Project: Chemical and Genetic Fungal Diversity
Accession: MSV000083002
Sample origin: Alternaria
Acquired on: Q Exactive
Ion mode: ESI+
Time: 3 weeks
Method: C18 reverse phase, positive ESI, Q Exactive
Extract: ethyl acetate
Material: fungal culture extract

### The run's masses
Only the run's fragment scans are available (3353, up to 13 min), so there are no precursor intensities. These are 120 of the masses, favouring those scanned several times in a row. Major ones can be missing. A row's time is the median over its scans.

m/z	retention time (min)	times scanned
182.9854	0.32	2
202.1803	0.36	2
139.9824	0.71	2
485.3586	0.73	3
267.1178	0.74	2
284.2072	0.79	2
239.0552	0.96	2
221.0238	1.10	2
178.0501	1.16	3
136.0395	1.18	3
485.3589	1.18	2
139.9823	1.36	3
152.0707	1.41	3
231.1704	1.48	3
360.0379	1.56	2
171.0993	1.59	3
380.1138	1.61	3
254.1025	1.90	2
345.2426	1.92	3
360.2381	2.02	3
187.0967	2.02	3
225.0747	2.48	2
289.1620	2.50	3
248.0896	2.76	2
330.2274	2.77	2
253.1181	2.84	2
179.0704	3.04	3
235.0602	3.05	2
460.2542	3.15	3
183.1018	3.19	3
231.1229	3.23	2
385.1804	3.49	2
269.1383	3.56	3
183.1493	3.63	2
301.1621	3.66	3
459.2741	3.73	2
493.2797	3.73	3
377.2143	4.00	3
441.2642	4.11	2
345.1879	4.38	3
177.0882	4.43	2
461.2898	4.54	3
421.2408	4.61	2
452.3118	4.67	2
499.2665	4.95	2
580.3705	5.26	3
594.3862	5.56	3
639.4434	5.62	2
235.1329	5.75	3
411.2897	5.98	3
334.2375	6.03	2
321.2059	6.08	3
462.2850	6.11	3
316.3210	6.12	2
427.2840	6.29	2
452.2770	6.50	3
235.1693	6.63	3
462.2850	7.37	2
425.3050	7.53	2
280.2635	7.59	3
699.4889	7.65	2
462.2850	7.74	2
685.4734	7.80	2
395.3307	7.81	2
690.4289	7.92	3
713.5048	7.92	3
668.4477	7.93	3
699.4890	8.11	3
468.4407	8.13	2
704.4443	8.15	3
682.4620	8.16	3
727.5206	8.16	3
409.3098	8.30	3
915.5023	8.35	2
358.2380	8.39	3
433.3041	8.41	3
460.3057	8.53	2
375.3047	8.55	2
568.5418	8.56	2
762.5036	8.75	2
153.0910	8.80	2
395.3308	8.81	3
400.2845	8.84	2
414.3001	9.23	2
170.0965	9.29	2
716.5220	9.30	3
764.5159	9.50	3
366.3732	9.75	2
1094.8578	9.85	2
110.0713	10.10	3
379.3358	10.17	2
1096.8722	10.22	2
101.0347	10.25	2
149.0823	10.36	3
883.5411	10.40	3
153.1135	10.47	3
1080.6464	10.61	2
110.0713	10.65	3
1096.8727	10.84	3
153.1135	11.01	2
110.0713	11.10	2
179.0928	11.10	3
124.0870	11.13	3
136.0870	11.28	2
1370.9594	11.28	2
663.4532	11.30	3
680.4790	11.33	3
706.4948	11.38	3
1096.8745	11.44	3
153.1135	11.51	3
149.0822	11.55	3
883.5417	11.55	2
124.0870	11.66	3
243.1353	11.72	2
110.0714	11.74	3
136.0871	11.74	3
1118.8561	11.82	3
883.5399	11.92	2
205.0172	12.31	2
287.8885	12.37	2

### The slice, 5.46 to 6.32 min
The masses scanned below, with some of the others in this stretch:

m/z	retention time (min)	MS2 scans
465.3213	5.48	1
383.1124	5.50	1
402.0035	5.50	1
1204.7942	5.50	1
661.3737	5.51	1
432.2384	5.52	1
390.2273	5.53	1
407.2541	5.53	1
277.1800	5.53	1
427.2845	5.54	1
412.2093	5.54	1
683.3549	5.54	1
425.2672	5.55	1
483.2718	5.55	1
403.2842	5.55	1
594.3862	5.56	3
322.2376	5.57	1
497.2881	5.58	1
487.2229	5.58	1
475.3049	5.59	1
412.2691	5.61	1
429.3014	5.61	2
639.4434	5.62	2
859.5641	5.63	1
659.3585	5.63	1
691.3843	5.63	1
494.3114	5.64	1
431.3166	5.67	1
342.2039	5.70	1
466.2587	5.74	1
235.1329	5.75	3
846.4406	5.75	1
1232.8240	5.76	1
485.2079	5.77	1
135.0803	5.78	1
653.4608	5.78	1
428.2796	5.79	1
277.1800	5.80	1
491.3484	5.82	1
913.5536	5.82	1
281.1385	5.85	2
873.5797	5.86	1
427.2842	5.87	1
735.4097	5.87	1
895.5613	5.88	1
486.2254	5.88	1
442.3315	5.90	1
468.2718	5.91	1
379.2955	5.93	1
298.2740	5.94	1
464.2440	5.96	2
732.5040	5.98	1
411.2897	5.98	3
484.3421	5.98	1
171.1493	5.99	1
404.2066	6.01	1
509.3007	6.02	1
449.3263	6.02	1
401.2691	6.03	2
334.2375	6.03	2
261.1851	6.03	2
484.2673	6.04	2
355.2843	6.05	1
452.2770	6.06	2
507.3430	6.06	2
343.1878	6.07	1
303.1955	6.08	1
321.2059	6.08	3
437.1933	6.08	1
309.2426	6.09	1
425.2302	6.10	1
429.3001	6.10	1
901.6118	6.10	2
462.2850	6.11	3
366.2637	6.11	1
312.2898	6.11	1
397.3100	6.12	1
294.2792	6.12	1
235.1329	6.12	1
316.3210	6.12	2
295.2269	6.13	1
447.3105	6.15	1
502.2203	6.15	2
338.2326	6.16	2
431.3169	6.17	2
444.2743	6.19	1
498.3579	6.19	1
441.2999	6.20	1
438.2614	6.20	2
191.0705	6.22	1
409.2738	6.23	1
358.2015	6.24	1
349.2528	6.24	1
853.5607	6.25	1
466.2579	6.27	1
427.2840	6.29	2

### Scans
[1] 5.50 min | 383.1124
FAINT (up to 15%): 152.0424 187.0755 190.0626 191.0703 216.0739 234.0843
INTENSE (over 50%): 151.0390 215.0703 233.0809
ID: Tentatively mitorubrin, CC=CC1=CC2=CC(=O)C(C)(OC(=O)c3c(C)cc(O)cc3O)C(=O)C2=CO1 (C21H18O7, [M+H]+). Confidence 0.56.
Candidates, with the chance of each:
0.56 mitorubrin, CC=CC1=CC2=CC(=O)C(C)(OC(=O)c3c(C)cc(O)cc3O)C(=O)C2=CO1 as [M+H]+
0.03 Purpurquinone C, CC=CC1=CC2=CC(=O)C(C)(OC(=O)c3c(C)cc(O)cc3O)C(=O)C2(O)CO1 as [M+H-H2O]+
0.03 Talaraculone F, Cc1cc(O)cc(O)c1C(=O)OC1C2=COC(C=CCO)=CC2=CC(=O)C1(C)O as [M+H-H2O]+
0.38 something else
Fragment ions:
151.0390: C8H7O3+
215.0703: C13H11O3+
233.0809: C13H13O4+

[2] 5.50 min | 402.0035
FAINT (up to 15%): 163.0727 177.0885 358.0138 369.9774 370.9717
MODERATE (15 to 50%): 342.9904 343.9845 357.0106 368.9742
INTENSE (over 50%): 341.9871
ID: Reads as inorganic or metal-containing ion. Confidence 0.80.

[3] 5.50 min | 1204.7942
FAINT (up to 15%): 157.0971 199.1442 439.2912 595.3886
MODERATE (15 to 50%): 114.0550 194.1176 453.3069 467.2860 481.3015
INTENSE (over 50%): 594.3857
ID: C60H106N11O14+; most likely C30H51N5O7 as [2M+NH4]+. No structure assigned. This ion alone may not settle the call. Confidence 0.73.
Fragment ions:
114.0550: C5H8NO2+
157.0971: C7H13N2O2+
194.1176: C11H16NO2+
199.1442: C10H19N2O2+

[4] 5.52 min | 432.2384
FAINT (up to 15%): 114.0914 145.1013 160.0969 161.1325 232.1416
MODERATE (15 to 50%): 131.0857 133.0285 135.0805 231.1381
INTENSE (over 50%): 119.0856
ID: Tentative composition C24H34NO6+. Confidence 0.87.
Fragment ions:
114.0914: C6H12NO+
119.0856: C9H11+
131.0857: C10H11+
133.0285: C8H5O2+
135.0805: C9H11O+
145.1013: C11H13+
160.0969: C7H14NO3+
161.1325: C12H17+
231.1381: C15H19O2+

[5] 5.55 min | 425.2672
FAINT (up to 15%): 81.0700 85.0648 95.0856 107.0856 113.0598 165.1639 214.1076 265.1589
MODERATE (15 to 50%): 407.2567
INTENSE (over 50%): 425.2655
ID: C25H38NaO4+; most likely C25H38O4 as [M+Na]+. No structure assigned. Confidence 0.86.
Candidates for C25H38O4 [M+Na]+, with the chance of each:
0.21 Oxprenoate, CCCC1CC2=CC(=O)CCC2(C)C2CCC3(C)C(CCC3(O)CCC(=O)O)C12
0.12 CC(C)=CC1CC(C)C2(CCC3(C)CC4C5C(=CCC32)COC5(O)CC4(C)O)O1
0.09 Drophiobolin A, CC1=CC(=O)C2C(C=O)=CCC3C(C)(CCC3(O)C(C)CCCC(C)(C)O)CC12
0.08 CC(C)=CC1CC(C)C2(CCC3(C)CC4C5C(=CCC32)C(O)OC5CC4(C)O)O1
0.03 CC(C)=CC1CC(C)C2(CCC3(C)CC4C(C(=O)CC4(C)O)C(CO)=CCC32)O1 (in silico)
0.47 something else
Fragment ions:
81.0700: C6H9+
85.0648: C5H9O+
95.0856: C7H11+
107.0856: C8H11+
113.0598: C6H9O2+
165.1639: C12H21+
407.2567: C25H36NaO3+ loss of H2O
425.2655: C25H38NaO4+ (precursor)

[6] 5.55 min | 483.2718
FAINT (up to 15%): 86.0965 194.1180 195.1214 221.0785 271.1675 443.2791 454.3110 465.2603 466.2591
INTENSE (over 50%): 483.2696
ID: Losses from the precursor: H2O to 465.2603. By mass alone: 86.0965 C5H12N+. Formula: undetermined. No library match.

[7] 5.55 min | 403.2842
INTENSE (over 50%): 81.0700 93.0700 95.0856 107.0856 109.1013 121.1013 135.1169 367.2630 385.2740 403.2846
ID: Tentatively terpestacin, CC1=CCC2(C)C(=O)C(O)=C(C(C)CO)C2CC=C(C)C(O)CCC(C)=CCC1 (C25H38O4, [M+H]+). Confidence 0.51.
Candidates for C25H38O4 [M+H]+, with the chance of each:
0.51 terpestacin, CC1=CCC2(C)C(=O)C(O)=C(C(C)CO)C2CC=C(C)C(O)CCC(C)=CCC1
0.49 something else
Fragment ions:
81.0700: C6H9+
93.0700: C7H9+
95.0856: C7H11+
107.0856: C8H11+
109.1013: C8H13+
121.1013: C9H13+
135.1169: C10H15+
367.2630: C25H35O2+ loss of 2 H2O
385.2740: C25H37O3+ loss of H2O
403.2846: C25H39O4+ (precursor)

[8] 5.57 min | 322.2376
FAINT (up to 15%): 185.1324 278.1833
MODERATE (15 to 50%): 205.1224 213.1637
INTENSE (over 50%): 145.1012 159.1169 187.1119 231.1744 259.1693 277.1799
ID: Tentative composition C19H32NO3+. Confidence 0.81.
Fragment ions:
145.1012: C11H13+
159.1169: C12H15+
205.1224: C13H17O2+
213.1637: C16H21+
231.1744: C16H23O+ loss of C3H9NO2
259.1693: C17H23O2+
277.1799: C17H25O3+ loss of C2H7N

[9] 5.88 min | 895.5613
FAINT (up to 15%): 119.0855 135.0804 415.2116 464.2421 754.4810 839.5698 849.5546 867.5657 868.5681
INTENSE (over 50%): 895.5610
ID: Losses from the precursor: CO to 867.5657. By mass alone: 135.0804 C9H11O+, 119.0855 C9H11+. Formula: undetermined. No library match.

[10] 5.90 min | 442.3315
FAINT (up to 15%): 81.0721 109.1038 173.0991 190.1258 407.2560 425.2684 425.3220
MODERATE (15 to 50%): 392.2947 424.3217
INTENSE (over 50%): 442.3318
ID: Tentative composition C28H44NO3+. This ion alone may not settle the call.

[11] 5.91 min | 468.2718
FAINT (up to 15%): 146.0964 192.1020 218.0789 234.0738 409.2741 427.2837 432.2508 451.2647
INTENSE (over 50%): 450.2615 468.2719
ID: C26H39NNaO5+; most likely C26H39NO5 as [M+Na]+. No structure assigned. Confidence 0.85.
Fragment ions:
146.0964: C10H12N+
192.1020: C11H14NO2+
218.0789: C10H13NNaO3+
234.0738: C10H13NNaO4+
450.2615: C26H37NNaO4+ loss of H2O
468.2719: C26H39NNaO5+ (precursor)

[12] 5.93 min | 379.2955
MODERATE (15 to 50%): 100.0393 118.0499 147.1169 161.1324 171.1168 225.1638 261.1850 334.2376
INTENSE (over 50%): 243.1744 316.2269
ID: Tentative composition C22H39N2O3+. The call may need more than this one scan. Confidence 0.62.
Fragment ions:
100.0393: C4H6NO2+
118.0499: C4H8NO3+
147.1169: C11H15+
161.1324: C12H17+
171.1168: C13H15+
261.1850: C17H25O2+
316.2269: C20H30NO2+
334.2376: C20H32NO3+ loss of C2H7N

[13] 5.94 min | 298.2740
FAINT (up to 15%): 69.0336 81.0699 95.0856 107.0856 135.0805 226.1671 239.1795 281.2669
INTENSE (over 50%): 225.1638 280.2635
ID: Composition C18H36NO2+; not identified further.

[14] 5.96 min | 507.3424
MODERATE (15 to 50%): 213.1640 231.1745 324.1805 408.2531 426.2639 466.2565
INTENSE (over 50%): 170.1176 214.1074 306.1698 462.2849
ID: Losses from the precursor: C2H7N to 462.2849. Formula candidates: C28H47N2O6+, score 0.65. Under C28H47N2O6+: assigned product ions: 462.2849 C26H40NO6+, 426.2639 C26H36NO4+, 408.2531 C26H34NO3+, 324.1805 C17H26NO5+, 306.1698 C17H24NO4+, 231.1745 C16H23O+, 214.1074 C10H16NO4+, 213.1640 C16H21+, 170.1176 C9H16NO2+. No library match.

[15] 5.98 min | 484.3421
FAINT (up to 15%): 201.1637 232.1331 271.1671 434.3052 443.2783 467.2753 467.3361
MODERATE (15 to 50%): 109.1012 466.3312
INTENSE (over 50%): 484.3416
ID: C30H46NO4+; most likely C30H45NO4 as [M+H]+. No structure assigned. Confidence 0.76.
Fragment ions:
109.1012: C8H13+
201.1637: C15H21+
232.1331: C14H18NO2+
434.3052: C29H40NO2+
466.3312: C30H44NO3+ loss of H2O
484.3416: C30H46NO4+ (precursor)

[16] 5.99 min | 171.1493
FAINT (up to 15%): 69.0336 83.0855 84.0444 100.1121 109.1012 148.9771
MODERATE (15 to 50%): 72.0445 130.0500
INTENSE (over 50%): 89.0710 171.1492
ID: C9H19N2O+; most likely C9H18N2O as [M+H]+. No structure assigned. Confidence 0.92.
Candidates for C9H18N2O [M+H]+, with the chance of each:
0.14 3-Cyclohexyl-1,1-dimethylurea, CN(C)C(=O)NC1CCCCC1
0.86 something else
Fragment ions:
69.0336: C4H5O+
72.0445: C3H6NO+ loss of C6H13N
83.0855: C6H11+ loss of C3H8N2O
84.0444: C4H6NO+ loss of C5H13N
89.0710: C3H9N2O+ loss of C6H10
100.1121: C6H14N+ loss of C3H5NO
109.1012: C8H13+ loss of CH6N2O
171.1492: C9H19N2O+ (precursor)

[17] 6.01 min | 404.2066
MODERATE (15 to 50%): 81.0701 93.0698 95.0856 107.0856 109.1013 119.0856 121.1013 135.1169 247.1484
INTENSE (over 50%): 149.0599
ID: Composition C22H30NO6+; not identified further. Confidence 0.96.
Fragment ions:
81.0701: C6H9+
93.0698: C7H9+
95.0856: C7H11+
107.0856: C8H11+
109.1013: C8H13+
119.0856: C9H11+
121.1013: C9H13+
135.1169: C10H15+
149.0599: C9H9O2+
247.1484: C19H19+

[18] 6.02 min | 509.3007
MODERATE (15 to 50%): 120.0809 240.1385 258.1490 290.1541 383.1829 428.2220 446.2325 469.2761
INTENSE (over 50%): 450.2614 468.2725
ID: By mass alone: 120.0809 C8H10N+. Formula: undetermined. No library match.

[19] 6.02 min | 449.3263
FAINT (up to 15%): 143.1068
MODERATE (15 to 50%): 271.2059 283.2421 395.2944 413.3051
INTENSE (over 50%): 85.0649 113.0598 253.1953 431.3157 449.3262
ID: Tentative composition C27H45O5+. Confidence 0.59.
Fragment ions:
85.0649: C5H9O+
113.0598: C6H9O2+
143.1068: C8H15O2+
271.2059: C19H27O+
283.2421: C21H31+
395.2944: C27H39O2+ loss of 3 H2O
413.3051: C27H41O3+ loss of 2 H2O
431.3157: C27H43O4+ loss of H2O
449.3262: C27H45O5+ (precursor)

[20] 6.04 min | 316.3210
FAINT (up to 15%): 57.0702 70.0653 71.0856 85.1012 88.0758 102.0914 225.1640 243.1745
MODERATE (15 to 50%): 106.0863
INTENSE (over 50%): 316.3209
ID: Composition C19H42NO2+; not identified further. Confidence 1.00.
Fragment ions:
57.0702: C4H9+
71.0856: C5H11+
85.1012: C6H13+
316.3209: C19H42NO2+ (precursor)

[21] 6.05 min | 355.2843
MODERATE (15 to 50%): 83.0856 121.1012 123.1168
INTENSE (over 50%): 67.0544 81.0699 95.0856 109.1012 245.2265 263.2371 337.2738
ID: C21H39O4+; most likely C21H38O4 as [M+H]+. No structure assigned. Confidence 0.97.
Fragment ions:
67.0544: C5H7+
81.0699: C6H9+
83.0856: C6H11+
95.0856: C7H11+
109.1012: C8H13+
121.1012: C9H13+
123.1168: C9H15+
245.2265: C18H29+
263.2371: C18H31O+ loss of C3H8O3
337.2738: C21H37O3+ loss of H2O

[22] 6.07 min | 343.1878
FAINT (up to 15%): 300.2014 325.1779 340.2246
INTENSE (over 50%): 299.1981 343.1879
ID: C19H28NaO4+; most likely C19H28O4 as [M+Na]+. No structure assigned. Confidence 0.78.
Fragment ions:
299.1981: C18H28NaO2+ loss of CO2
343.1879: C19H28NaO4+ (precursor)

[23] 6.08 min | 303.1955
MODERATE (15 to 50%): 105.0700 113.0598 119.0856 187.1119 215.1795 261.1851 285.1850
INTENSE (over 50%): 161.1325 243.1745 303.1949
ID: Composition C19H27O3+; not identified further. Confidence 1.00.
Fragment ions:
105.0700: C8H9+
113.0598: C6H9O2+
119.0856: C9H11+
161.1325: C12H17+
187.1119: C13H15O+
215.1795: C16H23+ loss of C3H4O3
243.1745: C17H23O+ loss of C2H4O2
261.1851: C17H25O2+ loss of C2H2O
285.1850: C19H25O2+ loss of H2O
303.1949: C19H27O3+ (precursor)

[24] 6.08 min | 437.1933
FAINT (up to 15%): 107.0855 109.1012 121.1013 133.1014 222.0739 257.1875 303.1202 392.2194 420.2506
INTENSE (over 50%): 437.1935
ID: Composition C24H30NaO6+; not identified further. This ion alone may not settle the call. Confidence 0.95.
Fragment ions:
107.0855: C8H11+
109.1012: C8H13+
121.1013: C9H13+
133.1014: C10H13+
257.1875: C16H26NaO+
303.1202: C15H20NaO5+
437.1935: C24H30NaO6+ (precursor)

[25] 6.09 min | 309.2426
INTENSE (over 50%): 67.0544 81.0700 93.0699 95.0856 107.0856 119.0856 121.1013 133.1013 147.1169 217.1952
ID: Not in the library, but it fragments like FA 20:3 offset by +1.9793 = +O -CH2. Formula C19H32O3, [M+H]+. Treat the relationship as a lead only.
Fragment ions:
67.0544: C5H7+
81.0700: C6H9+
93.0699: C7H9+
95.0856: C7H11+
107.0856: C8H11+
119.0856: C9H11+
121.1013: C9H13+
133.1013: C10H13+
147.1169: C11H15+

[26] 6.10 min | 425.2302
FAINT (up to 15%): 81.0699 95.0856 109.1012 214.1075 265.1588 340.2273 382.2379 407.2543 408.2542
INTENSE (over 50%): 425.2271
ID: By mass alone: 109.1012 C8H13+, 95.0856 C7H11+, 81.0699 C6H9+. Formula: undetermined. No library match.

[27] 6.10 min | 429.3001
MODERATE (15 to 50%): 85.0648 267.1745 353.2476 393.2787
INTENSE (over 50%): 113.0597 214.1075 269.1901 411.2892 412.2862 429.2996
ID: C27H41O4+; most likely C27H40O4 as [M+H]+. No structure assigned. Confidence 0.80.
Fragment ions:
85.0648: C5H9O+
113.0597: C6H9O2+
267.1745: C19H23O+
269.1901: C19H25O+
353.2476: C24H33O2+ loss of C3H8O2
393.2787: C27H37O2+ loss of 2 H2O
411.2892: C27H39O3+ loss of H2O
429.2996: C27H41O4+ (precursor)

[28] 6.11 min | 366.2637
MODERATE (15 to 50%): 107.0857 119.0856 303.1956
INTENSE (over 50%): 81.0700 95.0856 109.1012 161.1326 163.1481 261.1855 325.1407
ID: Composition C21H36NO4+; not identified further. Confidence 0.93.
Fragment ions:
81.0700: C6H9+
95.0856: C7H11+
107.0857: C8H11+
109.1012: C8H13+
119.0856: C9H11+
161.1326: C12H17+
163.1481: C12H19+
261.1855: C17H25O2+
303.1956: C19H27O3+

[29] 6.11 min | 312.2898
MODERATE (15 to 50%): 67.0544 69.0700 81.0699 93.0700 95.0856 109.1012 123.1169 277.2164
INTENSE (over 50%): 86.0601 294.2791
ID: A weak lead: SPB 19:2;O2, C19H37NO2, [M+H]+. Confidence 0.87.
Fragment ions:
67.0544: C5H7+
69.0700: C5H9+
81.0699: C6H9+
86.0601: C4H8NO+
93.0700: C7H9+
95.0856: C7H11+
109.1012: C8H13+
123.1169: C9H15+
294.2791: C19H36NO+ loss of H2O

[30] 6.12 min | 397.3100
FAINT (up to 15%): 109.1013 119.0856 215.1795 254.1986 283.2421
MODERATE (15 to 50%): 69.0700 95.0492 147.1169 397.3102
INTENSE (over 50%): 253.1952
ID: Composition C27H41O2+; not identified further. Confidence 1.00.
Fragment ions:
69.0700: C5H9+
95.0492: C6H7O+
109.1013: C8H13+
119.0856: C9H11+
147.1169: C11H15+
215.1795: C16H23+
253.1952: C19H25+
283.2421: C21H31+
397.3102: C27H41O2+ (precursor)

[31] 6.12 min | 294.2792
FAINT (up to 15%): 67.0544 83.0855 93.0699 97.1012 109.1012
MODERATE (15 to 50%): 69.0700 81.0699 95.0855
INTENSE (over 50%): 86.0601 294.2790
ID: Elutes with scan 29, and the two masses fit one molecule, C19H37NO2, as [M+H]+ there and [M+H-H2O]+ here. The ion is then C19H36NO+.
Fragment ions:
67.0544: C5H7+
69.0700: C5H9+
81.0699: C6H9+
83.0855: C6H11+
86.0601: C4H8NO+
93.0699: C7H9+
95.0855: C7H11+
97.1012: C7H13+
109.1012: C8H13+
294.2790: C19H36NO+ (precursor)

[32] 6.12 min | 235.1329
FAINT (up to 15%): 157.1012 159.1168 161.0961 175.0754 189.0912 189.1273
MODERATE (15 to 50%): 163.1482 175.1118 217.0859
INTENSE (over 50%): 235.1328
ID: Composition C14H19O3+; not identified further. Confidence 0.99.
Candidates, with the chance of each:
0.21 CC=C(C)C=C(C)c1oc(=O)cc(OC)c1C as [M+H]+
0.11 4-methoxy-5-methyl-6-(3-methylhexa-1,3-dienyl)pyran-2-one, CCC=C(C)C=Cc1oc(=O)cc(OC)c1C as [M+H]+
0.07 Phomenin B, CC=C(C)C=C(C)c1cc(OC)c(C)c(=O)o1 as [M+H]+
0.03 CC=C(C)C(O)C(C)c1cc(OC)c(C)c(=O)o1 as [M+H-H2O]+
0.58 something else
Fragment ions:
157.1012: C12H13+ loss of C2H6O3
159.1168: C12H15+ loss of C2H4O3
161.0961: C11H13O+ loss of C3H6O2
163.1482: C12H19+ loss of C2O3
175.0754: C11H11O2+ loss of C3H8O
175.1118: C12H15O+ loss of C2H4O2
189.0912: C12H13O2+ loss of C2H6O
189.1273: C13H17O+ loss of CH2O2
235.1328: C14H19O3+ (precursor)

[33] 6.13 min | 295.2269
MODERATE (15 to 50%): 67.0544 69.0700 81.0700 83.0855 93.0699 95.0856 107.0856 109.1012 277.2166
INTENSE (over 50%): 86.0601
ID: Composition C18H31O3+; not identified further. Confidence 1.00.
Fragment ions:
67.0544: C5H7+
69.0700: C5H9+
81.0700: C6H9+
83.0855: C6H11+
93.0699: C7H9+
95.0856: C7H11+
107.0856: C8H11+
109.1012: C8H13+
277.2166: C18H29O2+ loss of H2O

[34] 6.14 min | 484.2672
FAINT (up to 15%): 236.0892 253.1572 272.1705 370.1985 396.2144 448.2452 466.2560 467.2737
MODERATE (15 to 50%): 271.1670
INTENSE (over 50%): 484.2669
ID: C26H39NNaO6+; most likely C26H39NO6 as [M+Na]+. No structure assigned. Confidence 0.92.
Fragment ions:
236.0892: C10H15NNaO4+
253.1572: C16H22NaO+
271.1670: C16H24NaO2+
370.1985: C20H29NNaO4+
396.2144: C22H31NNaO4+ loss of C4H8O2
466.2560: C26H37NNaO5+ loss of H2O
484.2669: C26H39NNaO6+ (precursor)

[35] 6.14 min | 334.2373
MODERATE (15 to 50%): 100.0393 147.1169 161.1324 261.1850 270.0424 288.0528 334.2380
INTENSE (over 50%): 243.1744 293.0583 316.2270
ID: Composition C20H32NO3+; not identified further. Confidence 0.99.
Fragment ions:
100.0393: C4H6NO2+
147.1169: C11H15+
161.1324: C12H17+
243.1744: C17H23O+ loss of C3H9NO2
261.1850: C17H25O2+ loss of C3H7NO
316.2270: C20H30NO2+ loss of H2O
334.2380: C20H32NO3+ (precursor)

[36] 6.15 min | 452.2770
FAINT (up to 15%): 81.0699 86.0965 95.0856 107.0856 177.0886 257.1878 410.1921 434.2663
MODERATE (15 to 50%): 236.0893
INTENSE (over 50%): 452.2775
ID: [M+Na]+ of C26H39NO4; probably Antibiotic PF 1052, CCC(C)C1C(=O)C(=C(O)C2C3C(C)CC(C)CC3C=CC2C2(C)OC2C)C(=O)N1C or a near isomer. Confidence 0.79.
Candidates for C26H39NO4 [M+Na]+, with the chance of each:
0.40 Antibiotic PF 1052, CCC(C)C1C(=O)C(=C(O)C2C3C(C)CC(C)CC3C=CC2C2(C)OC2C)C(=O)N1C
0.04 C=C(C(C)O)C1C=CC2CC(C)CC(C)C2C1C(O)=C1C(=O)C(C(C)CC)N(C)C1=O
0.03 Myceliothermophin F, CC=C(C)C1C(C)=CC2(C)CC(C)(O)CCC2C1C(=O)C1=CC(O)(CC(C)C)NC1=O
0.53 something else
Fragment ions:
81.0699: C6H9+
86.0965: C5H12N+
95.0856: C7H11+
107.0856: C8H11+
177.0886: C9H14NaO2+
236.0893: C10H15NNaO4+
257.1878: C16H26NaO+
434.2663: C26H37NNaO3+ loss of H2O
452.2775: C26H39NNaO4+ (precursor)

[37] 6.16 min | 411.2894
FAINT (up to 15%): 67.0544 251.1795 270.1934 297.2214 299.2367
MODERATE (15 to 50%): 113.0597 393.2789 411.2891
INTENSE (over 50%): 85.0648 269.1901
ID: Composition C27H39O3+; not identified further. Confidence 1.00. Class: Steroids and steroid derivatives.
Fragment ions:
67.0544: C5H7+
85.0648: C5H9O+
113.0597: C6H9O2+
251.1795: C19H23+
269.1901: C19H25O+
297.2214: C21H29O+
299.2367: C21H31O+
393.2789: C27H37O2+ loss of H2O
411.2891: C27H39O3+ (precursor)

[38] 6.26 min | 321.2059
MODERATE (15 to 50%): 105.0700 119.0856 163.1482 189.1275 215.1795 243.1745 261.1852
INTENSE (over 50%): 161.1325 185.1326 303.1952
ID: Elutes with scan 22, and together they fit one molecule, C19H28O4, as [M+Na]+ there and [M+H]+ here. So this ion is probably C19H29O4+.
Fragment ions:
105.0700: C8H9+
119.0856: C9H11+
161.1325: C12H17+
163.1482: C12H19+
185.1326: C14H17+
189.1275: C13H17O+
215.1795: C16H23+
243.1745: C17H23O+ loss of C2H6O3
261.1852: C17H25O2+ loss of C2H4O2
303.1952: C19H27O3+ loss of H2O

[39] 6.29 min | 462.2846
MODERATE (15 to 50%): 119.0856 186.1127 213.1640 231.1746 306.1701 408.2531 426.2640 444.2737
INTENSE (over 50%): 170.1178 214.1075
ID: Appears at about the same time as scan 34, and the two masses fit one molecule, C26H39NO6, as [M+Na]+ there and [M+H]+ here. That would make the ion C26H40NO6+.
Fragment ions:
119.0856: C9H11+
170.1178: C9H16NO2+
186.1127: C9H16NO3+
213.1640: C16H21+
214.1075: C10H16NO4+
231.1746: C16H23O+
306.1701: C17H24NO4+
408.2531: C26H34NO3+ loss of 3 H2O
426.2640: C26H36NO4+ loss of 2 H2O
444.2737: C26H38NO5+ loss of H2O

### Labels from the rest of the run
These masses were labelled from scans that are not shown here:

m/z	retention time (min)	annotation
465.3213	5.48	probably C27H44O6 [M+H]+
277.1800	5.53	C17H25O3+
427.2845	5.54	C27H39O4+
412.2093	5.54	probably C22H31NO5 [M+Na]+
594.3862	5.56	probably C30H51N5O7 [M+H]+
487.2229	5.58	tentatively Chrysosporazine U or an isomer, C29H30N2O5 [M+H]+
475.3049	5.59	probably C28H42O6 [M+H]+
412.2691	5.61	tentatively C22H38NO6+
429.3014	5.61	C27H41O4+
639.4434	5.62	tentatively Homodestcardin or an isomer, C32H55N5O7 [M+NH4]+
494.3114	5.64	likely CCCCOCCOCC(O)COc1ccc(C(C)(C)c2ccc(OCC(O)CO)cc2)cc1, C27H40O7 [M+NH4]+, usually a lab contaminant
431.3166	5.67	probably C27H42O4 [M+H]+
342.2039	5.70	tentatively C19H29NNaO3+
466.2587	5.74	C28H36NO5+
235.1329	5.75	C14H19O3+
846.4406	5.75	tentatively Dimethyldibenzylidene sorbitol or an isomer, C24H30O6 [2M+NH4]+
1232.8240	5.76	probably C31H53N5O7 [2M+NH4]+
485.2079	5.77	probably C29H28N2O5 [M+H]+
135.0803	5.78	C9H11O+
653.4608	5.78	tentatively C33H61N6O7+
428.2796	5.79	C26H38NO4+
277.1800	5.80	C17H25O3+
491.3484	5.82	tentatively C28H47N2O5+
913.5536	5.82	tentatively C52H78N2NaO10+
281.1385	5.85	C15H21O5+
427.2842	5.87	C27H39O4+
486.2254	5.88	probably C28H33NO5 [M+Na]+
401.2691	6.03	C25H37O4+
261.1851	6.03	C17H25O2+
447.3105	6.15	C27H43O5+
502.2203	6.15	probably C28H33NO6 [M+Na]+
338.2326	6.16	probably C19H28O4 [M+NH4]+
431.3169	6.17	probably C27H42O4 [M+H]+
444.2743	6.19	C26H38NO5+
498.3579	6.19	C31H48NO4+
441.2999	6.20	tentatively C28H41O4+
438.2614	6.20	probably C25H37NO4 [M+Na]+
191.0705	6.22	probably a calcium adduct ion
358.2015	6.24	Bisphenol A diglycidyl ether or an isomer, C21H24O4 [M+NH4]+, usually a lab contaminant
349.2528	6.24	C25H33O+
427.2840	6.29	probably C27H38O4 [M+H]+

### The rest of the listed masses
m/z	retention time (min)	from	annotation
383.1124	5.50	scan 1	tentatively mitorubrin, C21H18O7 [M+H]+
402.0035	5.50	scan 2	probably an inorganic or metal-containing ion
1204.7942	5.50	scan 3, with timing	probably [2M+NH4]+ of the molecule that gives 594.3862 (C30H51N5O7)
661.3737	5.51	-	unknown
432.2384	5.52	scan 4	tentatively C24H34NO6+
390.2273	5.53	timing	probably [M+H]+ of the molecule that gives 412.2093 (C22H31NO5)
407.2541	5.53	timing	probably [M+NH4]+ of the molecule that gives 412.2093 (C22H31NO5)
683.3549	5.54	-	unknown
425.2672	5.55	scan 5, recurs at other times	probably C25H38O4 [M+Na]+ (perhaps background, or a peak's tail)
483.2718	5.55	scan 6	unknown
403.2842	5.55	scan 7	tentatively terpestacin, C25H38O4 [M+H]+
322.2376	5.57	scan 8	tentatively C19H32NO3+
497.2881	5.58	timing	probably [M+Na]+ of the molecule that gives 475.3049 (C28H42O6)
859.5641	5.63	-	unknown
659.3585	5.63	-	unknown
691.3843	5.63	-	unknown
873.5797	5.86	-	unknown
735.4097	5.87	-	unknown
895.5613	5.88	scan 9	unknown
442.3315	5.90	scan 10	tentatively C28H44NO3+
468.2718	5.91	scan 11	probably C26H39NO5 [M+Na]+
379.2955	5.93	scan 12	tentatively C22H39N2O3+
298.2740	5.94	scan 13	probably C18H36NO2+
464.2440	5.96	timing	probably [M+H]+ of the molecule that gives 486.2254 (C28H33NO5)
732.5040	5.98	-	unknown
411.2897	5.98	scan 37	C27H39O3+
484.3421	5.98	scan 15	probably C30H45NO4 [M+H]+
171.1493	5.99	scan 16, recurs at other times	probably C9H18N2O [M+H]+ (perhaps background, or a peak's tail)
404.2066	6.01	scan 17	C22H30NO6+
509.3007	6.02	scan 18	unknown
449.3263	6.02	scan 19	tentatively C27H45O5+
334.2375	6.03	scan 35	C20H32NO3+
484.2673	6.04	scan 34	probably C26H39NO6 [M+Na]+
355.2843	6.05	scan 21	probably C21H38O4 [M+H]+
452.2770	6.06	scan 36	likely Antibiotic PF 1052 or an isomer, C26H39NO4 [M+Na]+
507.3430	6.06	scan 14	unknown
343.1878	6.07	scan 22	probably C19H28O4 [M+Na]+
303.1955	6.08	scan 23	C19H27O3+
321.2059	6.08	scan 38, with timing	probably [M+H]+ of the molecule that gives 343.1878 (C19H28O4)
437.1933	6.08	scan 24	probably C24H30NaO6+
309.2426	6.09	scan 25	probably C19H32O3 [M+H]+
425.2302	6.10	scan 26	unknown
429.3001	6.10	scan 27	probably C27H40O4 [M+H]+
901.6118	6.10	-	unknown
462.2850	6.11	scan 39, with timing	probably [M+H]+ of the molecule that gives 484.2673 (C26H39NO6)
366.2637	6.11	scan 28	C21H36NO4+
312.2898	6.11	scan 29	tentatively SPB 19:2;O2, C19H37NO2 [M+H]+
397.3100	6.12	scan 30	C27H41O2+
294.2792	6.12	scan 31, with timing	probably [M+H-H2O]+ of the molecule that gives 312.2898 (tentatively SPB 19:2;O2)
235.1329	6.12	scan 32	C14H19O3+
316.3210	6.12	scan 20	C19H42NO2+
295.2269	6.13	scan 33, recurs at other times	C18H31O3+ (perhaps background, or a peak's tail)
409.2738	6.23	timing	probably [M+H-H2O]+ of the molecule that gives 427.2840 (C27H38O4)
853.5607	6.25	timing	probably [2M+H]+ of the molecule that gives 427.2840 (C27H38O4)
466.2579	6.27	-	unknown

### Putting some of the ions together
- At 5.54 min, 3 masses probably come from one molecule, C22H31NO5: 412.2093 [M+Na]+, 390.2273 [M+H]+ and 407.2541 [M+NH4]+.
- At 5.56 min, 2 masses probably come from one molecule, C30H51N5O7: 594.3862 [M+H]+ and 1204.7942 [2M+NH4]+.
- At 5.59 min, 2 masses probably come from one molecule, C28H42O6: 475.3049 [M+H]+ and 497.2881 [M+Na]+.
- At 5.88 min, 2 masses probably come from one molecule, C28H33NO5: 486.2254 [M+Na]+ and 464.2440 [M+H]+.
- At 6.04 min, 2 masses probably come from one molecule, C26H39NO6: 484.2673 [M+Na]+ and 462.2850 [M+H]+.
- At 6.07 min, 2 masses probably come from one molecule, C19H28O4: 343.1878 [M+Na]+ and 321.2059 [M+H]+.
- At 6.11 min, 2 masses probably come from one molecule, tentatively SPB 19:2;O2 (C19H37NO2): 312.2898 [M+H]+ and 294.2792 [M+H-H2O]+.
- At 6.29 min, 3 masses probably come from one molecule, C27H38O4: 427.2840 [M+H]+, 409.2738 [M+H-H2O]+ and 853.5607 [2M+H]+.